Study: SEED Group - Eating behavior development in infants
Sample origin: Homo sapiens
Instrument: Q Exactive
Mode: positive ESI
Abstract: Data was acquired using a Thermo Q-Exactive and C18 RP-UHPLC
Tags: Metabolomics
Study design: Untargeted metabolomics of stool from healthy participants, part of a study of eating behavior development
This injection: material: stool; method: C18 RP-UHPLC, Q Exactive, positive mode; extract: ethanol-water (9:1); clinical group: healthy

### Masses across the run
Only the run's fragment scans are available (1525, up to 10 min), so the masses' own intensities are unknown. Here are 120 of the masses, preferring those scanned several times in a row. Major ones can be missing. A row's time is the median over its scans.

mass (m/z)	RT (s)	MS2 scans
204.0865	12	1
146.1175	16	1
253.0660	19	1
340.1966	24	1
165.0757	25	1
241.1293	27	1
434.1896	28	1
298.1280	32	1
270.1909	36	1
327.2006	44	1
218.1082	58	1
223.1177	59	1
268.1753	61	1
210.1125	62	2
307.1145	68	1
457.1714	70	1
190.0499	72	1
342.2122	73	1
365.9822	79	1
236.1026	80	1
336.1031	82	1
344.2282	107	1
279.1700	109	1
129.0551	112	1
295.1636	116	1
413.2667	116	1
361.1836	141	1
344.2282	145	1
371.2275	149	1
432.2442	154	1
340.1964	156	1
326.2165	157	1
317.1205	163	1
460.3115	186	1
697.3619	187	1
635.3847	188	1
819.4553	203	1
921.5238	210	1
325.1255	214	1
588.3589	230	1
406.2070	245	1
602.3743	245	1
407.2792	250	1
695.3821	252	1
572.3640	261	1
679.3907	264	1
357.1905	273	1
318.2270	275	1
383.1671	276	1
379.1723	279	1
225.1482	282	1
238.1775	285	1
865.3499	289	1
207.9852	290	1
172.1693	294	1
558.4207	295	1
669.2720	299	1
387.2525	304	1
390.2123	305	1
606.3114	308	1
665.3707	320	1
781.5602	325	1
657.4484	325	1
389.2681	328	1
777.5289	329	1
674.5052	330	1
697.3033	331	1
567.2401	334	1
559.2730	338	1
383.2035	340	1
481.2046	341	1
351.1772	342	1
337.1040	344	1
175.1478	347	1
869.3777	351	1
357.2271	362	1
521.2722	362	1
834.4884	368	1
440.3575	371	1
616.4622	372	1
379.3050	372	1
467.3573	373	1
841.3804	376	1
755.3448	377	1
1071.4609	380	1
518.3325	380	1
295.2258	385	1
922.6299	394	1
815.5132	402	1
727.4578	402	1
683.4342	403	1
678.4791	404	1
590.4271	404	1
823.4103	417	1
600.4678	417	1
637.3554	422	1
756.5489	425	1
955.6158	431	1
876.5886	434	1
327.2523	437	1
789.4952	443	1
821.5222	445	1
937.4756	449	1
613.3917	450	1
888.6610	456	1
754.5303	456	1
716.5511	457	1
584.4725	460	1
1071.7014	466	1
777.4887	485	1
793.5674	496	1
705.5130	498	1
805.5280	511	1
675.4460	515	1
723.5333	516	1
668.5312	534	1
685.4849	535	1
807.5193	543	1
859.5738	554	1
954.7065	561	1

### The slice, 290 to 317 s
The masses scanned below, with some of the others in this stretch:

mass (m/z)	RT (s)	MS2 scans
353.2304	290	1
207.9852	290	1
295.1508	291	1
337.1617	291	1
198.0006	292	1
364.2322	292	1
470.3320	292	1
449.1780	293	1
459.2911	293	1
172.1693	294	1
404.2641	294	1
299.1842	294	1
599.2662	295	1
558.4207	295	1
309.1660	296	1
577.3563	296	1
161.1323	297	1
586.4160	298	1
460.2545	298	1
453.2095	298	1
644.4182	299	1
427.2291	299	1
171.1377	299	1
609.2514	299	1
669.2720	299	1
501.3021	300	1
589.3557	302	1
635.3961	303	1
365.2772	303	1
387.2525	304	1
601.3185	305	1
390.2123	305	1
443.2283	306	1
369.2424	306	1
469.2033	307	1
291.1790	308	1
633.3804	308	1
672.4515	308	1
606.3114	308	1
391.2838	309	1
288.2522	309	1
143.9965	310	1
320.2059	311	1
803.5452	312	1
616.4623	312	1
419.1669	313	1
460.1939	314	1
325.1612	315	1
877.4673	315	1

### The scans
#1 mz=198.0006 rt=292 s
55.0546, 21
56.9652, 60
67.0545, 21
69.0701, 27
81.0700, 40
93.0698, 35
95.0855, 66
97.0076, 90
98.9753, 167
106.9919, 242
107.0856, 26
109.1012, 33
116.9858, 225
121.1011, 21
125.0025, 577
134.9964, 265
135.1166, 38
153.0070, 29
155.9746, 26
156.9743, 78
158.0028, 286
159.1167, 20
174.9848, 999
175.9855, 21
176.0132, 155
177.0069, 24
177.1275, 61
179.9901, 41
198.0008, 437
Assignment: Probably not a sample metabolite as such: calcium adduct ion, CaC5H8N3OS+.

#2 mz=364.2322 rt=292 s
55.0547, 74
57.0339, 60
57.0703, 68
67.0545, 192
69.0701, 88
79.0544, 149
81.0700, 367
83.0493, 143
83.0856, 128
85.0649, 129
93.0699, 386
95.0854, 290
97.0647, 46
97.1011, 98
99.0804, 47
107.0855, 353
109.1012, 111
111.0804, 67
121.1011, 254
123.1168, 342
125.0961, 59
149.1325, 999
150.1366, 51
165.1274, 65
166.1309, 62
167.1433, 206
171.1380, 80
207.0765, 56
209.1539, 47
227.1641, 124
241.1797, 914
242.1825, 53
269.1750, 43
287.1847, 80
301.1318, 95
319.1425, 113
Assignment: Fragment formulas: 241.1797 C14H25O3+, 149.1325 C11H17+, 93.0699 C7H9+, 81.0700 C6H9+. Ion C17H34NO7+, likely [M+NH4]+ of C17H30O7; structure open.

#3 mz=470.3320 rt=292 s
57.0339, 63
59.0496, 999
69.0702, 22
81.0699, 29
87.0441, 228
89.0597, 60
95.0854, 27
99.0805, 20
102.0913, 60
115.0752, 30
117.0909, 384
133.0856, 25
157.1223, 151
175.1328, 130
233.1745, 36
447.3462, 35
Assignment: Fragments: 117.0909 C6H13O2+, 59.0496 C3H7O+. Tentative composition C22H48NO9+.

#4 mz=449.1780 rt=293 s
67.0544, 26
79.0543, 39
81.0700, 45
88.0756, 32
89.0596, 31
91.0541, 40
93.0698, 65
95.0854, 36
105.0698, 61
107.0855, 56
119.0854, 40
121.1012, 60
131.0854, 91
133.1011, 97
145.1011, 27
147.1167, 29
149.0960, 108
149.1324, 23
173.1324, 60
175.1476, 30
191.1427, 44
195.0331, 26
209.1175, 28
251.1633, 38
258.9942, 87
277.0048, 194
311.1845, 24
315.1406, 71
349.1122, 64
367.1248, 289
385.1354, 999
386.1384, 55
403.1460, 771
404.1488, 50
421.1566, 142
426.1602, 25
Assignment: Small ions: 173.1324 C13H17+, 131.0854 C10H11+, 121.1012 C9H13+, 105.0698 C8H9+, 93.0698 C7H9+. No formula scored well. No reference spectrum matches.

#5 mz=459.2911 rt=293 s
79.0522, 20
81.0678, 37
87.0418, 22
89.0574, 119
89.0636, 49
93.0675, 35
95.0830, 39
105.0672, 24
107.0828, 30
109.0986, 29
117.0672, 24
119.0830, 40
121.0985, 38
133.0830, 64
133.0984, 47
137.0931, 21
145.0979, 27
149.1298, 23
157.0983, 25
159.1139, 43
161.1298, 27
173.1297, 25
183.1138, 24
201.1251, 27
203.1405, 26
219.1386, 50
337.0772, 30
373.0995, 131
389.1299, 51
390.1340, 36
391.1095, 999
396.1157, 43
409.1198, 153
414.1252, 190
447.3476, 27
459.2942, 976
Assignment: Tentative composition C22H44NaO8+. This spectrum alone may not be enough to confirm it. Some main peaks are unassigned, so the spectrum may be mixed.

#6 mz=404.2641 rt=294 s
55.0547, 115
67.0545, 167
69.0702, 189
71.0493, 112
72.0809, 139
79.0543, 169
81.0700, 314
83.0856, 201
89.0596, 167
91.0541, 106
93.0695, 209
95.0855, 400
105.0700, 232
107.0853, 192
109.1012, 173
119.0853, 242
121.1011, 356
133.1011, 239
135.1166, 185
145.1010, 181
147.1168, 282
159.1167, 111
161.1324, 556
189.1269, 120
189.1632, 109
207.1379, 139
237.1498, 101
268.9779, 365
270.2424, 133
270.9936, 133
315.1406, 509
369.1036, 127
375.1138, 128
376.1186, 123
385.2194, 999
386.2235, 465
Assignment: Fragment formulas: 161.1324 C12H17+, 121.1011 C9H13+, 95.0855 C7H11+, 81.0700 C6H9+. Tentative composition C20H38NO7+.

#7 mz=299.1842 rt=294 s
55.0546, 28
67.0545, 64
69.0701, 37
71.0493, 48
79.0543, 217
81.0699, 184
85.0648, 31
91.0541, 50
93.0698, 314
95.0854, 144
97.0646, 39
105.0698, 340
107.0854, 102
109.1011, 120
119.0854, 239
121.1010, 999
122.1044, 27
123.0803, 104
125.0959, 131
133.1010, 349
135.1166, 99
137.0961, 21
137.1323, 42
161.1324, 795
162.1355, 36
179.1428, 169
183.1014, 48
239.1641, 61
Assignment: Assigned ions: 161.1324 C12H17+, 121.1010 C9H13+, 105.0698 C8H9+. Ion C16H27O5+, likely [M+H]+ of C16H26O5; structure open.

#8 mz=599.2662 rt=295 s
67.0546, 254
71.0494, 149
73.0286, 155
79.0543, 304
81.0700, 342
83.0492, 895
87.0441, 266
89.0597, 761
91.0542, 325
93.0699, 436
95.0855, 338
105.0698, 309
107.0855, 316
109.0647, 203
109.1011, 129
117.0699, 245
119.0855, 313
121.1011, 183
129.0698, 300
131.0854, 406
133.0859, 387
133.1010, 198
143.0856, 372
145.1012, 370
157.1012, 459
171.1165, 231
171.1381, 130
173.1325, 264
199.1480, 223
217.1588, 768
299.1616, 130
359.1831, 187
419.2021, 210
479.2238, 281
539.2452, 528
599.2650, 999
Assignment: Neutral losses: C2H4O2 to 539.2452, C6H12O6 to 419.2021. Tentative composition C27H44NaO13+. Another ion of the same compound would help confirm this.

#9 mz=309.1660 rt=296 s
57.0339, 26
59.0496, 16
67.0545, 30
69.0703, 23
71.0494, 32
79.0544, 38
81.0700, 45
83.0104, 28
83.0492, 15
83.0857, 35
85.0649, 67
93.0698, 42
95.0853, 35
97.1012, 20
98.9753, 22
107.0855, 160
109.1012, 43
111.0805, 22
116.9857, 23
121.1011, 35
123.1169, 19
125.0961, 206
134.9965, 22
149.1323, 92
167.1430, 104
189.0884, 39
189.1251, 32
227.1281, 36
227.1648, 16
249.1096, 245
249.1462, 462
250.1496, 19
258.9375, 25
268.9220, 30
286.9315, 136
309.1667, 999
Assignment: Neutral losses: C2H4O2 to 249.1462. Tentative composition C15H26NaO5+. This scan alone may not settle the call.

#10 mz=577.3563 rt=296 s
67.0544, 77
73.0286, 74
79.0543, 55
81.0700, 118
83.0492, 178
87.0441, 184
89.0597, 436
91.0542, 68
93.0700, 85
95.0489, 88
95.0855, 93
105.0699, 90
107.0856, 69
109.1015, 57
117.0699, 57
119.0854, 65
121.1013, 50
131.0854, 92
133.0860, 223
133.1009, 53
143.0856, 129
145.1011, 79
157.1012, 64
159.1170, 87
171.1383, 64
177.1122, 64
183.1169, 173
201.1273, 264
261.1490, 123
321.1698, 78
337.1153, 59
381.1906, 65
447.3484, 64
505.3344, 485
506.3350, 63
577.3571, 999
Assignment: Fragments: 201.1273 C14H17O+, 89.0597 C4H9O2+. Tentative composition C27H54NaO11+.
Chance of each structure for C27H54O11 [M+Na]+:
CCCCCCCCOCCOCCOCCOCCOCCOCCOCCOCCOCCC(=O)O (0.43)
none of these (0.57)

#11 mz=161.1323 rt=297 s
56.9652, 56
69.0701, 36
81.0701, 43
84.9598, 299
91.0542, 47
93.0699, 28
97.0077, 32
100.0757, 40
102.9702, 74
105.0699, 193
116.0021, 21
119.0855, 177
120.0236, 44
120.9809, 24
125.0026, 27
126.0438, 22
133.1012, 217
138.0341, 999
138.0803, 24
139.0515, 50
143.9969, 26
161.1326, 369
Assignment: Neutral losses: C3H6 to 119.0855, C4H8 to 105.0699. Peaks explained: 119.0855 C9H11+, 105.0699 C8H9+, 91.0542 C7H7+. Tentative composition C12H17+. Some main peaks are unassigned, so the spectrum may be mixed.

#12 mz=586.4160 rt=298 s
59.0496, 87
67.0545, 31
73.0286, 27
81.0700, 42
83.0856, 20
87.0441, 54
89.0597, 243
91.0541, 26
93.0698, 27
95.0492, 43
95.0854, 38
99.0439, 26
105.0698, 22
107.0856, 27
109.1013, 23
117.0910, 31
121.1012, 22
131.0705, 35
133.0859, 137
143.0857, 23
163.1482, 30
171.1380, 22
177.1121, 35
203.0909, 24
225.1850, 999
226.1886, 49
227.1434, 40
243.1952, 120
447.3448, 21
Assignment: Ion C28H60NO11+, likely [M+NH4]+ of C28H56O11; structure open. Likely class: Fatty Acyls. This scan alone may not settle the call.

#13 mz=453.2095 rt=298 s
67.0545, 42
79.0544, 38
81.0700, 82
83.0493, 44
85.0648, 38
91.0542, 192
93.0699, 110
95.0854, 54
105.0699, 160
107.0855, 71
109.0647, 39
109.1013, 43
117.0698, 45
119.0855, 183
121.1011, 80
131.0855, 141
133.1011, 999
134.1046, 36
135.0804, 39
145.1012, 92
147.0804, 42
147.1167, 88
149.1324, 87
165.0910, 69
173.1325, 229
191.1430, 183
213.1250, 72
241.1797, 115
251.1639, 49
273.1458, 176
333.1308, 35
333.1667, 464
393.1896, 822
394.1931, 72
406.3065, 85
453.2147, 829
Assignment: Neutral losses: C2H4O2 to 393.1896, C6H12O6 to 273.1458. Small ions: 173.1325 C13H17+, 131.0855 C10H11+, 119.0855 C9H11+, 105.0699 C8H9+, 91.0542 C7H7+. Candidate ion formulas, none certain: C21H34NaO9+ 0.27. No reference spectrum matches.

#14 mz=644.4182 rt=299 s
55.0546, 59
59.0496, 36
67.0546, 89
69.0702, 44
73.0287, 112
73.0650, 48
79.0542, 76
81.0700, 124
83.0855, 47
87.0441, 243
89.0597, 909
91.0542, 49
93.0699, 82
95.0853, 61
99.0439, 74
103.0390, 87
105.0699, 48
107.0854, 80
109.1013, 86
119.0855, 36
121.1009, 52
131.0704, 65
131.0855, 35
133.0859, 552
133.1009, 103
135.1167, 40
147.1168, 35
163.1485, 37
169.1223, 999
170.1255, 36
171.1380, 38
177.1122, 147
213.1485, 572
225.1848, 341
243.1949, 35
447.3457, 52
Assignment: Fragments: 213.1485 C12H21O3+, 169.1223 C10H17O2+, 89.0597 C4H9O2+. Ion C30H62NO13+, likely [M+NH4]+ of C30H58O13; structure open.

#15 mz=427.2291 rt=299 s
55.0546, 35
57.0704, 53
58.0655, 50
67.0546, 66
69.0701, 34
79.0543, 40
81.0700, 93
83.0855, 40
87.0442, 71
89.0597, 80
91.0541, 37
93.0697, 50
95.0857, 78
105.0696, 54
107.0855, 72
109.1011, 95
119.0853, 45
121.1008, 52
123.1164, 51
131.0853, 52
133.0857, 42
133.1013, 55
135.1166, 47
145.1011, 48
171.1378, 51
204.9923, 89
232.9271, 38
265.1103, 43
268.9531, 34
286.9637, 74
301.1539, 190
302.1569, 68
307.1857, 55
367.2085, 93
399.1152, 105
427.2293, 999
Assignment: Neutral losses: C2H4O2 to 367.2085. Tentative composition C20H36NaO8+. Another ion of the same compound would help confirm this.

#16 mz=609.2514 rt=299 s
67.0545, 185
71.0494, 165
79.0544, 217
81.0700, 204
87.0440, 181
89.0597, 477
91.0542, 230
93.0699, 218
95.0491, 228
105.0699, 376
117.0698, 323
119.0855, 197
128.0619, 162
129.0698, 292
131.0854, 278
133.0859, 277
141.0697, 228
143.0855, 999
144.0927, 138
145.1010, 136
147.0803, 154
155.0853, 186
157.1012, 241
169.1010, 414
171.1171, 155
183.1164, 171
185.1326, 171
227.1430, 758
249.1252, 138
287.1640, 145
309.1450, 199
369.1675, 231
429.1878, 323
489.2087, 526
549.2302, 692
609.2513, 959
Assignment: Neutral losses: C2H4O2 to 549.2302, C6H12O6 to 429.1878. Peaks explained: 489.2087 C24H34NaO9+, 227.1430 C16H19O+, 143.0855 C11H11+, 89.0597 C4H9O2+. Ion C28H42NaO13+, likely [M+Na]+ of C28H42O13; structure open.

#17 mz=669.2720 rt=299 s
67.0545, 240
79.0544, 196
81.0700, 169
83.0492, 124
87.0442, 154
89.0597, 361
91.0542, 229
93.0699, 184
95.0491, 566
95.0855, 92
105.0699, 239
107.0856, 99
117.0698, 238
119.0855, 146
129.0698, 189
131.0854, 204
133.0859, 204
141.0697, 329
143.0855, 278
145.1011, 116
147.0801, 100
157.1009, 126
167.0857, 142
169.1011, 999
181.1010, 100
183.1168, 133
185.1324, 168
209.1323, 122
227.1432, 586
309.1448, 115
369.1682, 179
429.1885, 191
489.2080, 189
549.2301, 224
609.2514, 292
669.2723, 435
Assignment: Neutral losses: C2H4O2 to 609.2514, C6H12O6 to 489.2080. Ion C30H46NaO15+, likely [M+Na]+ of C30H46O15; structure open. Another ion of the same compound would help confirm this.

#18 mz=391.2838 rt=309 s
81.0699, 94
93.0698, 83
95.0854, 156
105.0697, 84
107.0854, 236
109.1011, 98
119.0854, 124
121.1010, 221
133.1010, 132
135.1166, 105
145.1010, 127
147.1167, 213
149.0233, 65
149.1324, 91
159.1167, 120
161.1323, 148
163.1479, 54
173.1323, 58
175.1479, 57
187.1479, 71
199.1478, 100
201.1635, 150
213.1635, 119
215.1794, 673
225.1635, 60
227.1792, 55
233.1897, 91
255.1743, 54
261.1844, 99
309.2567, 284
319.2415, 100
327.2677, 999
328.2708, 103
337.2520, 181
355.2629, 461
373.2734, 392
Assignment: Assigned ions: 327.2677 C23H35O+, 215.1794 C16H23+. Putatively 12-Ketolithocholic acid (C24H38O4, [M+H]+): CC(CCC(=O)O)C1CCC2C3CCC4CC(O)CCC4(C)C3CC(=O)C12C

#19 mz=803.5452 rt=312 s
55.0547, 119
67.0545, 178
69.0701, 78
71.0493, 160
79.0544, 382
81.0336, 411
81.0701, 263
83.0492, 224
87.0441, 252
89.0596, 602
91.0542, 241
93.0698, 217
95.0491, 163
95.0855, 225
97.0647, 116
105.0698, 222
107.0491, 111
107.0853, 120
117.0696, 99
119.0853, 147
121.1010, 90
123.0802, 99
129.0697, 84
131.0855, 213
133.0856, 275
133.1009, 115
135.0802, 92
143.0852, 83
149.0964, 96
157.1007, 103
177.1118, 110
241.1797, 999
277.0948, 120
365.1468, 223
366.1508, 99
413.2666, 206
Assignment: Appears at about the same time as scan 18, and together they fit one molecule, C24H38O4, as [M+H]+ there and [2M+Na]+ here. So this ion is probably C48H76NaO8+.

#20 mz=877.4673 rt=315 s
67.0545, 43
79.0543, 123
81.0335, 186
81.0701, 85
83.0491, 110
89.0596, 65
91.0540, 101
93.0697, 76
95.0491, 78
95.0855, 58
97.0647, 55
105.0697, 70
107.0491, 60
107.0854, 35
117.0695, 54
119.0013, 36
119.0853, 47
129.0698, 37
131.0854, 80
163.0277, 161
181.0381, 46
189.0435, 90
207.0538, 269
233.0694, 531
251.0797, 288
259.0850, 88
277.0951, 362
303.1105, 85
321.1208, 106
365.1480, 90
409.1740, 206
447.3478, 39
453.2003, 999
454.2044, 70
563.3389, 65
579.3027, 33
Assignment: Small ions: 91.0540 C7H7+, 83.0491 C5H7O+, 81.0701 C6H9+, 81.0335 C5H5O+, 79.0543 C6H7+. No formula scored well. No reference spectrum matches.

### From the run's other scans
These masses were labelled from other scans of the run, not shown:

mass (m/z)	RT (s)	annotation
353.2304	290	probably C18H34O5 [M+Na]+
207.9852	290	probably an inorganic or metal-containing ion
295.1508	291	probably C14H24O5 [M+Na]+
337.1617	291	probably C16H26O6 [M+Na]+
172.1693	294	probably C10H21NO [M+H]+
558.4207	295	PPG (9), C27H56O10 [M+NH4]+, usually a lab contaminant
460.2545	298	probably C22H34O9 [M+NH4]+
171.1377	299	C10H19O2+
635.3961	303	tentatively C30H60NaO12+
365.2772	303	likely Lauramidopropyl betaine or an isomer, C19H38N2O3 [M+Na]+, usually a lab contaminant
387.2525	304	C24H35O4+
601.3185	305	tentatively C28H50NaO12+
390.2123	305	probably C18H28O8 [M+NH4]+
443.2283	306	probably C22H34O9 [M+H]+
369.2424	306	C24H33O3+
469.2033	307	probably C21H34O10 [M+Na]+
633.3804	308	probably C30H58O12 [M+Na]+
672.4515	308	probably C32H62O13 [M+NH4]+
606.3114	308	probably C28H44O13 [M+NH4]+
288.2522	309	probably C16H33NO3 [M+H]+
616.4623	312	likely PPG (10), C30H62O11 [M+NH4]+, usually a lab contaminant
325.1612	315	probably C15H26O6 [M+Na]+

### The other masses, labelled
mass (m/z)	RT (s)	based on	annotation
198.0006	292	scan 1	probably a calcium adduct ion
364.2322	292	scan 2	probably C17H30O7 [M+NH4]+
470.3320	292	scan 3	tentatively C22H48NO9+
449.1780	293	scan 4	unknown
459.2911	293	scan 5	tentatively C22H44NaO8+ (the spectrum may be mixed)
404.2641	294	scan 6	tentatively C20H38NO7+
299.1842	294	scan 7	probably C16H26O5 [M+H]+
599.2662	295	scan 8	tentatively C27H44NaO13+
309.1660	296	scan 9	tentatively C15H26NaO5+
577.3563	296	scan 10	tentatively C27H54NaO11+
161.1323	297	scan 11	tentatively C12H17+ (the spectrum may be mixed)
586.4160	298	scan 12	probably C28H56O11 [M+NH4]+
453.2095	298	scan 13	unknown
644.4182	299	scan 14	probably C30H58O13 [M+NH4]+
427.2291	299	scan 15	tentatively C20H36NaO8+
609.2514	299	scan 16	probably C28H42O13 [M+Na]+
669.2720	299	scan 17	probably C30H46O15 [M+Na]+
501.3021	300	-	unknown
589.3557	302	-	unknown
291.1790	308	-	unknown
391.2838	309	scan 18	putatively 12-Ketolithocholic acid, C24H38O4 [M+H]+
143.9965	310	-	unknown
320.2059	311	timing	probably [M+NH4]+ of the molecule that gives 325.1612 (C15H26O6)
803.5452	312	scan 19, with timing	probably [2M+Na]+ of the molecule that gives 391.2838 (putatively 12-Ketolithocholic acid)
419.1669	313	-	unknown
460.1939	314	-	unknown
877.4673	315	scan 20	unknown

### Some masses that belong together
- At 309 s, 2 masses probably come from one molecule, putatively 12-Ketolithocholic acid (C24H38O4): 391.2838 [M+H]+ and 803.5452 [2M+Na]+.
- At 315 s, 2 masses probably come from one molecule, C15H26O6: 325.1612 [M+Na]+ and 320.2059 [M+NH4]+.